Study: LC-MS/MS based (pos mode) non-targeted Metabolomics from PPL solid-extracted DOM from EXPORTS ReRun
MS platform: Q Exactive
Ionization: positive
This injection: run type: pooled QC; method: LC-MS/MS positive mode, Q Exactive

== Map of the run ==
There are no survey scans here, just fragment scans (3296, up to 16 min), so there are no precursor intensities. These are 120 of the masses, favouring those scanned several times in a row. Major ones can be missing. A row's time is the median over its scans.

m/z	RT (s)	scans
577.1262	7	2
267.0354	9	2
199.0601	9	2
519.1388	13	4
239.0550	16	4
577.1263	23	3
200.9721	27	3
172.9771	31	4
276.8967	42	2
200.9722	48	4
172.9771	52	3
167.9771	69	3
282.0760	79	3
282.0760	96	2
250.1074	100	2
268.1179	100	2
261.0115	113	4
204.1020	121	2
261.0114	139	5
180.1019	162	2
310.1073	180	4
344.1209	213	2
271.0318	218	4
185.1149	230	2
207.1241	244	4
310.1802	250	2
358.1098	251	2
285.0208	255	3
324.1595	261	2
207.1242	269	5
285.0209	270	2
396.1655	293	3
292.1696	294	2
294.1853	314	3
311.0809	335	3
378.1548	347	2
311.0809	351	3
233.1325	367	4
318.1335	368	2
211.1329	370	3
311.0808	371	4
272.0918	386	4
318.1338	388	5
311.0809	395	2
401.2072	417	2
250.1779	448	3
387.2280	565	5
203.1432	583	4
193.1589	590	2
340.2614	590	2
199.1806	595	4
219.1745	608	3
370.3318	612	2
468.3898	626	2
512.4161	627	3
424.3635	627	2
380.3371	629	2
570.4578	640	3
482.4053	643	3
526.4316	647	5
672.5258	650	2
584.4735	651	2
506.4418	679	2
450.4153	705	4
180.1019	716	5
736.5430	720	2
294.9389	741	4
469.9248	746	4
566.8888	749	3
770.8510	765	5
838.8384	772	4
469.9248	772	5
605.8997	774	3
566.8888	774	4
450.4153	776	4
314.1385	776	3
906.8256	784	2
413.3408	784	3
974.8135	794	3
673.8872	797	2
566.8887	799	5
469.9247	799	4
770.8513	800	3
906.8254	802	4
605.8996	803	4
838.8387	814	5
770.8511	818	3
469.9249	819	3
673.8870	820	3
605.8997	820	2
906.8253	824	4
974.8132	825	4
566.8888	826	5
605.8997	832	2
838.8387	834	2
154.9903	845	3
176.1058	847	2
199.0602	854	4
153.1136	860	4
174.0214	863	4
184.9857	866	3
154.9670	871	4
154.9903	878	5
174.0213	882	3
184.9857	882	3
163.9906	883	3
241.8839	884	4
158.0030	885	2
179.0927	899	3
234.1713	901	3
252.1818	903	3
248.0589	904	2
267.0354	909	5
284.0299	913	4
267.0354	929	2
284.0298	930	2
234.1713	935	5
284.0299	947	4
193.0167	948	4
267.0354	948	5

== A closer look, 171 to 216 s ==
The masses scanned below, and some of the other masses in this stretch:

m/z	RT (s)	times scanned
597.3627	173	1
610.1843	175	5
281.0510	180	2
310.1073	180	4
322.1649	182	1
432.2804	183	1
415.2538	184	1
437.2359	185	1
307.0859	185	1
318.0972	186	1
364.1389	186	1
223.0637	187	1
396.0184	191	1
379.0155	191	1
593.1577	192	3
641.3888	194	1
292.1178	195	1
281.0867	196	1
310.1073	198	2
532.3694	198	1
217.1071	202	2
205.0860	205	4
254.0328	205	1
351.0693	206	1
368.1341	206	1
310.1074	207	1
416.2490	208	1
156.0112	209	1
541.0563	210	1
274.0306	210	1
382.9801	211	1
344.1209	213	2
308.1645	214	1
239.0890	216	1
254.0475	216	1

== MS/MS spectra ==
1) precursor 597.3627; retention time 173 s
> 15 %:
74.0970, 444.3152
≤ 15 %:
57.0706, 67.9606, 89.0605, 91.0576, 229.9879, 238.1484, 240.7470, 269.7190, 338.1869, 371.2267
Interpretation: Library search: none. No formula scored well.

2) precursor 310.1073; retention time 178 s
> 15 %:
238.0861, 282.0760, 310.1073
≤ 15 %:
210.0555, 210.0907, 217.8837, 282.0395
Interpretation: Tentative composition C18H16NO4+.
Assigned peaks:
- 310.1073 precursor
- 282.0760 C16H12NO4+ (loss of C2H4)
- 238.0861 C15H12NO2+ (loss of C3H4O2)
- 210.0555 C13H8NO2+

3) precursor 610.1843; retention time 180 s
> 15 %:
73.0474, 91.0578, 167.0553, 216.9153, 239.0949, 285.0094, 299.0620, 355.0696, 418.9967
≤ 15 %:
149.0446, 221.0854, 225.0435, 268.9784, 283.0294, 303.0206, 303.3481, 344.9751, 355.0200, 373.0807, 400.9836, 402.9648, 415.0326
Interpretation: Likely siloxane background ion.

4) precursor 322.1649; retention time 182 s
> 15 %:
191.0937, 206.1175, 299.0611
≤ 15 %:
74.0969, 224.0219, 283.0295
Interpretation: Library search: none. Ranked ion formulas (unconfirmed): C17H24NO5+, score 0.67. If C17H24NO5+: fragment formulas: 206.1175 C12H16NO2+, 74.0969 C4H12N+.

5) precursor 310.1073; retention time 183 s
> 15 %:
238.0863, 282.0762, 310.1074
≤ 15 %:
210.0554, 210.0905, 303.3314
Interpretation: Tentative composition C18H16NO4+.
Assigned peaks:
- 310.1074 precursor
- 282.0762 C16H12NO4+ (loss of C2H4)
- 238.0863 C15H12NO2+ (loss of C3H4O2)
- 210.0554 C13H8NO2+

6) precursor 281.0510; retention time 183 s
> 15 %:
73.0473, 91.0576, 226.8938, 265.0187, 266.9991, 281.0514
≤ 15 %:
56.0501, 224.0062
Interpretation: Likely siloxane background ion.

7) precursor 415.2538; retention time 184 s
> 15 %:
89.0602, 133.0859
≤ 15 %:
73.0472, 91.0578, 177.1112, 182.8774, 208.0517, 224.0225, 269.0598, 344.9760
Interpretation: [M+H]+ of C18H38O10; best candidate, uncertain: Nonaethylene glycol, OCCOCCOCCOCCOCCOCCOCCOCCOCCO. A better scan would help confirm this.
Assigned peaks:
- 133.0859 C6H13O3+
- 89.0602 C4H9O2+
Chance of each structure for C18H38O10 [M+H]+:
- Nonaethylene glycol, OCCOCCOCCOCCOCCOCCOCCOCCOCCO (59%)
- none of these (41%)

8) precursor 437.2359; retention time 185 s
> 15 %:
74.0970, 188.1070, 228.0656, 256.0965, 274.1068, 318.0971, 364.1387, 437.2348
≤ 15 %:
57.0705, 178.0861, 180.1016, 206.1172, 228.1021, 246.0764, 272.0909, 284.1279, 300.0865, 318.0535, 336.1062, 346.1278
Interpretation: Appears at about the same time as scan 7, and the two masses fit one molecule, C18H38O10, as [M+H]+ there and [M+Na]+ here. The ion is then C18H38NaO10+.

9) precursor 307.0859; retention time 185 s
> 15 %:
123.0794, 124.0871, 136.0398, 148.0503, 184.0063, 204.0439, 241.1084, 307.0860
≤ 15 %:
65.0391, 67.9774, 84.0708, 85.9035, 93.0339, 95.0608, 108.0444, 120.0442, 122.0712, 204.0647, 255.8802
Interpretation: Likely Cc1cc(C)nc(NS(=O)(=O)c2ccc(NC=O)cc2)n1 (C13H14N4O3S, [M+H]+). Likely class: Benzene and substituted derivatives.
Assigned peaks:
- 307.0860 precursor
- 241.1084 C13H13N4O+ (loss of H2O2S)
- 204.0439 C6H10N3O3S+
- 184.0063 C7H6NO3S+ (piece *S(=O)(=O)c1ccc(NC=O)cc1)
- 148.0503 C7H6N3O+
- 136.0398 C7H6NO2+
- 124.0871 C6H10N3+ (piece *Nc1nc(C)cc(C)n1)
- 123.0794 C6H9N3+•
- 122.0712 C6H8N3+ (piece *Nc1nc(C)cc(C)n1)
- 120.0442 C7H6NO+ (piece *c1ccc(NC=O)cc1)
- 108.0444 C6H6NO+
- 95.0608 C5H7N2+
- 93.0339 C6H5O+
- 65.0391 C5H5+
Chance of each structure for C13H14N4O3S [M+H]+:
- Cc1cc(C)nc(NS(=O)(=O)c2ccc(NC=O)cc2)n1 (73%)
- none of these (27%)

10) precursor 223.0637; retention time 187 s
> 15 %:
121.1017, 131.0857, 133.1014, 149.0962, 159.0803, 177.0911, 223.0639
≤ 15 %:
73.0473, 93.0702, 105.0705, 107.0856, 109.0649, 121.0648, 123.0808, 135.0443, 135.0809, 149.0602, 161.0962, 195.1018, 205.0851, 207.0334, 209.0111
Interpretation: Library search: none. No formula scored well.

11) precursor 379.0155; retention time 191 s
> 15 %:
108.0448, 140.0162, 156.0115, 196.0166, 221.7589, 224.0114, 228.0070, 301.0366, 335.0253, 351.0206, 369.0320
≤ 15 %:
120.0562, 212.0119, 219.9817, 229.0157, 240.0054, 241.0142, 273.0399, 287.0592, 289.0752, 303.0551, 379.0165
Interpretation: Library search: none. Ranked ion formulas (unconfirmed): C16H12ClN2O5S+, score 0.09. Mass differences fit CO to 351.0206.

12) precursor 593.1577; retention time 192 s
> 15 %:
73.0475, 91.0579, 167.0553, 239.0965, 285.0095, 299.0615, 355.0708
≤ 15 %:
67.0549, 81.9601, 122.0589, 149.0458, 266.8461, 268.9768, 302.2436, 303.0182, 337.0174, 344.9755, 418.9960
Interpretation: Likely siloxane background ion.

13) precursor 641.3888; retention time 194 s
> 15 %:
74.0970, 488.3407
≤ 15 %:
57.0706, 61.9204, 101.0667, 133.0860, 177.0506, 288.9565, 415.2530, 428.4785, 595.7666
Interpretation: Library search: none. No formula scored well.

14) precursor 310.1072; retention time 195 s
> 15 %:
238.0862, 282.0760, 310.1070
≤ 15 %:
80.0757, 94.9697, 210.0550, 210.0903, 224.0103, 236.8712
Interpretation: Tentative composition C18H16NO4+.
Assigned peaks:
- 310.1070 precursor
- 282.0760 C16H12NO4+ (loss of C2H4)
- 238.0862 C15H12NO2+ (loss of C3H4O2)
- 210.0550 C13H8NO2+

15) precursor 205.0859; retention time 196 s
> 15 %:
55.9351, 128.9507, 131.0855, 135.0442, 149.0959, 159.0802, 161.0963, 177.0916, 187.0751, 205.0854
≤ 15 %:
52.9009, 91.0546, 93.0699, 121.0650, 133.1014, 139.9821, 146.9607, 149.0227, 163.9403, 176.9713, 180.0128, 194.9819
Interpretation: Composition C12H13O3+; not identified further.
Assigned peaks:
- 205.0854 precursor
- 187.0751 C12H11O2+ (loss of H2O)
- 177.0916 C11H13O2+ (loss of CO)
- 161.0963 C11H13O+ (loss of CO2)
- 159.0802 C11H11O+ (loss of CH2O2)
- 149.0959 C10H13O+ (loss of C2O2)
- 135.0442 C8H7O2+ (loss of C4H6O)
- 133.1014 C10H13+ (loss of C2O3)
- 131.0855 C10H11+ (loss of C2H2O3)
- 121.0650 C8H9O+ (loss of C4H4O2)
- 93.0699 C7H9+
- 91.0546 C7H7+

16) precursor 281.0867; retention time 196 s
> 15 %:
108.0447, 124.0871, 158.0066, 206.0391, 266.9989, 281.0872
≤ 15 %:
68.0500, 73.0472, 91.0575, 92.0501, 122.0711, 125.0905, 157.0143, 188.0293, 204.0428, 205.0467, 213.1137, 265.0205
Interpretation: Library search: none. No formula scored well.

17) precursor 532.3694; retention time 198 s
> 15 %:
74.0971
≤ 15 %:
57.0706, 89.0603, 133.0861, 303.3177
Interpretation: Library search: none. No formula scored well.

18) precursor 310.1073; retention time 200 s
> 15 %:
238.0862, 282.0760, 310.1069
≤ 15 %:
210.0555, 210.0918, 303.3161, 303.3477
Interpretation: Tentative composition C18H16NO4+.
Assigned peaks:
- 310.1069 precursor
- 282.0760 C16H12NO4+ (loss of C2H4)
- 238.0862 C15H12NO2+ (loss of C3H4O2)
- 210.0918 C14H12NO+
- 210.0555 C13H8NO2+

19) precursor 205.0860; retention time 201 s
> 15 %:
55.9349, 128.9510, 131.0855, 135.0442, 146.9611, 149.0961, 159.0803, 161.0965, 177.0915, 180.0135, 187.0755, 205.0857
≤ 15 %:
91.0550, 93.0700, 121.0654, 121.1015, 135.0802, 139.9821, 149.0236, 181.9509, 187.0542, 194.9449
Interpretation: Composition C12H13O3+; not identified further.
Assigned peaks:
- 205.0857 precursor
- 187.0755 C12H11O2+ (loss of H2O)
- 177.0915 C11H13O2+ (loss of CO)
- 161.0965 C11H13O+ (loss of CO2)
- 159.0803 C11H11O+ (loss of CH2O2)
- 149.0961 C10H13O+ (loss of C2O2)
- 149.0236 C8H5O3+ (loss of C4H8)
- 135.0802 C9H11O+ (loss of C3H2O2)
- 135.0442 C8H7O2+ (loss of C4H6O)
- 131.0855 C10H11+ (loss of C2H2O3)
- 121.1015 C9H13+ (loss of C3O3)
- 121.0654 C8H9O+ (loss of C4H4O2)
- 93.0700 C7H9+
- 91.0550 C7H7+

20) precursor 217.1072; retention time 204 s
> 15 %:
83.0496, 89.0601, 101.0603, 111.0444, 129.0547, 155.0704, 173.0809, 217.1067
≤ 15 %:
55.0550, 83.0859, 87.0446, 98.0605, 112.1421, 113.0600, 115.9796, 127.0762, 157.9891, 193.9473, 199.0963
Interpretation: [M+H]+ of C10H16O5; best candidate, uncertain: Lactone G (AA-DEG), O=C1CCCCC(=O)OCCOCCO1.
Assigned peaks:
- 217.1067 precursor
- 199.0963 C10H15O4+ (loss of H2O)
- 173.0809 C8H13O4+ (loss of C2H4O)
- 155.0704 C8H11O3+ (loss of C2H6O2)
- 129.0547 C6H9O3+ (loss of C4H8O2)
- 127.0762 C7H11O2+ (loss of C3H6O3)
- 111.0444 C6H7O2+
- 101.0603 C5H9O2+
- 89.0601 C4H9O2+
- 87.0446 C4H7O2+
- 83.0859 C6H11+
- 83.0496 C5H7O+
- 55.0550 C4H7+
Chance of each structure for C10H16O5 [M+H]+:
- Lactone G (AA-DEG), O=C1CCCCC(=O)OCCOCCO1 (52%)
- none of these (48%)

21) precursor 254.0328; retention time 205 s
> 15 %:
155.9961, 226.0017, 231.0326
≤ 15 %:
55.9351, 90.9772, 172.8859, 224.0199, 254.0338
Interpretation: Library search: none. Ranked ion formulas (unconfirmed): C7H12NO7S+, score 0.25. Mass differences fit C2H4 to 226.0017.

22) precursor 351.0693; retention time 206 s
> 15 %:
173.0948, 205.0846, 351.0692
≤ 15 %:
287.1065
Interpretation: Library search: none. Ranked ion formulas (unconfirmed): C14H16NaO9+, score 0.30.

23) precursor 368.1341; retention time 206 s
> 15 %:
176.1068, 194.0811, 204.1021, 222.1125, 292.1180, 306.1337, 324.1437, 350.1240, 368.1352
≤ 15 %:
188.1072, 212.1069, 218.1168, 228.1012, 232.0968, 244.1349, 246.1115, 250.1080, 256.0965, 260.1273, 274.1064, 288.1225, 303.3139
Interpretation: C17H22NO8+; most likely C17H21NO8 as [M+H]+. No structure assigned.
Assigned peaks:
- 368.1352 precursor
- 350.1240 C17H20NO7+ (loss of H2O)
- 306.1337 C16H20NO5+ (loss of CH2O3)
- 292.1180 C15H18NO5+ (loss of C2H4O3)
- 274.1064 C12H18O7+•
- 250.1080 C13H16NO4+
- 244.1349 C15H18NO2+
- 232.0968 C13H14NO3+
- 222.1125 C12H16NO3+
- 212.1069 C14H14NO+
- 204.1021 C12H14NO2+
- 194.0811 C10H12NO3+
- 188.1072 C12H14NO+
- 176.1068 C11H14NO+

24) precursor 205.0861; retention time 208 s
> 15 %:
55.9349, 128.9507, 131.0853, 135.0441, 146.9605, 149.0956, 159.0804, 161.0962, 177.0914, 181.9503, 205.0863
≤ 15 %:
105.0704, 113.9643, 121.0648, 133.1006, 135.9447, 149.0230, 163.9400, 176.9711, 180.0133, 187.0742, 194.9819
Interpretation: Composition C12H13O3+; not identified further. Another ion of the same compound would help confirm this.
Assigned peaks:
- 205.0863 precursor
- 177.0914 C11H13O2+ (loss of CO)
- 161.0962 C11H13O+ (loss of CO2)
- 159.0804 C11H11O+ (loss of CH2O2)
- 149.0956 C10H13O+ (loss of C2O2)
- 149.0230 C8H5O3+ (loss of C4H8)
- 135.0441 C8H7O2+ (loss of C4H6O)
- 133.1006 C10H13+ (loss of C2O3)
- 131.0853 C10H11+ (loss of C2H2O3)
- 121.0648 C8H9O+ (loss of C4H4O2)
- 105.0704 C8H9+

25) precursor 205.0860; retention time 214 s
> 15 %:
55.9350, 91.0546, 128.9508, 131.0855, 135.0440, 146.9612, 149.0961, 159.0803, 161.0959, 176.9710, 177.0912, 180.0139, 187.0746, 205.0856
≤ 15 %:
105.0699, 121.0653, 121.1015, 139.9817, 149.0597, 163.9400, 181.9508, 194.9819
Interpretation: Composition C12H13O3+; not identified further.
Assigned peaks:
- 205.0856 precursor
- 177.0912 C11H13O2+ (loss of CO)
- 161.0959 C11H13O+ (loss of CO2)
- 159.0803 C11H11O+ (loss of CH2O2)
- 149.0961 C10H13O+ (loss of C2O2)
- 149.0597 C9H9O2+ (loss of C3H4O)
- 135.0440 C8H7O2+ (loss of C4H6O)
- 131.0855 C10H11+ (loss of C2H2O3)
- 121.1015 C9H13+ (loss of C3O3)
- 121.0653 C8H9O+ (loss of C4H4O2)
- 105.0699 C8H9+
- 91.0546 C7H7+

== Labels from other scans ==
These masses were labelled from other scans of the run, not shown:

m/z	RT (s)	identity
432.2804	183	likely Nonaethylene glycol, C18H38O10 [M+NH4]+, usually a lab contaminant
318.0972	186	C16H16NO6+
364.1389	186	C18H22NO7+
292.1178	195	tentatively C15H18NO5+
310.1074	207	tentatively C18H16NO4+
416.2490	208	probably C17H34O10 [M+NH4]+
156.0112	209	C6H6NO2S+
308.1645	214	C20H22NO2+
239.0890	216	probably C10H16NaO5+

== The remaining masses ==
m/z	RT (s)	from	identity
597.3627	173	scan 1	unknown
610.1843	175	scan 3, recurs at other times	probably a siloxane background ion (perhaps background, or a peak's tail)
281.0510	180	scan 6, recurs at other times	probably a siloxane background ion (perhaps background, or a peak's tail)
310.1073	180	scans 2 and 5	tentatively C18H16NO4+
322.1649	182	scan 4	unknown
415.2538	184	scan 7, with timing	probably [M+H]+ of the molecule that gives 432.2804 (likely Nonaethylene glycol), usually a lab contaminant
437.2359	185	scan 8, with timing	probably [M+Na]+ of the molecule that gives 432.2804 (likely Nonaethylene glycol), usually a lab contaminant
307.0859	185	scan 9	likely Cc1cc(C)nc(NS(=O)(=O)c2ccc(NC=O)cc2)n1, C13H14N4O3S [M+H]+
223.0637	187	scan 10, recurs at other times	unknown (perhaps background, or a peak's tail)
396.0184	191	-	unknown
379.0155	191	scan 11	unknown
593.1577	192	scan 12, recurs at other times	probably a siloxane background ion (perhaps background, or a peak's tail)
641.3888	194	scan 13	unknown
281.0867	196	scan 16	unknown
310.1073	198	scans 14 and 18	tentatively C18H16NO4+
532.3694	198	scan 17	unknown
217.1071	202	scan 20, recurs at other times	tentatively Lactone G (AA-DEG), C10H16O5 [M+H]+, usually a lab contaminant (perhaps background, or a peak's tail)
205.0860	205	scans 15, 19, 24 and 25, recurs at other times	C12H13O3+ (perhaps background, or a peak's tail)
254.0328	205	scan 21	unknown
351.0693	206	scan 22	unknown
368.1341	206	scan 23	probably C17H21NO8 [M+H]+
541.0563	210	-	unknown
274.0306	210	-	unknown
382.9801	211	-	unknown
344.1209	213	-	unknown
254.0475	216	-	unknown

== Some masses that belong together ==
- At 183 s, 3 masses probably come from one molecule, likely Nonaethylene glycol (C18H38O10), usually a lab contaminant: 432.2804 [M+NH4]+, 415.2538 [M+H]+ and 437.2359 [M+Na]+.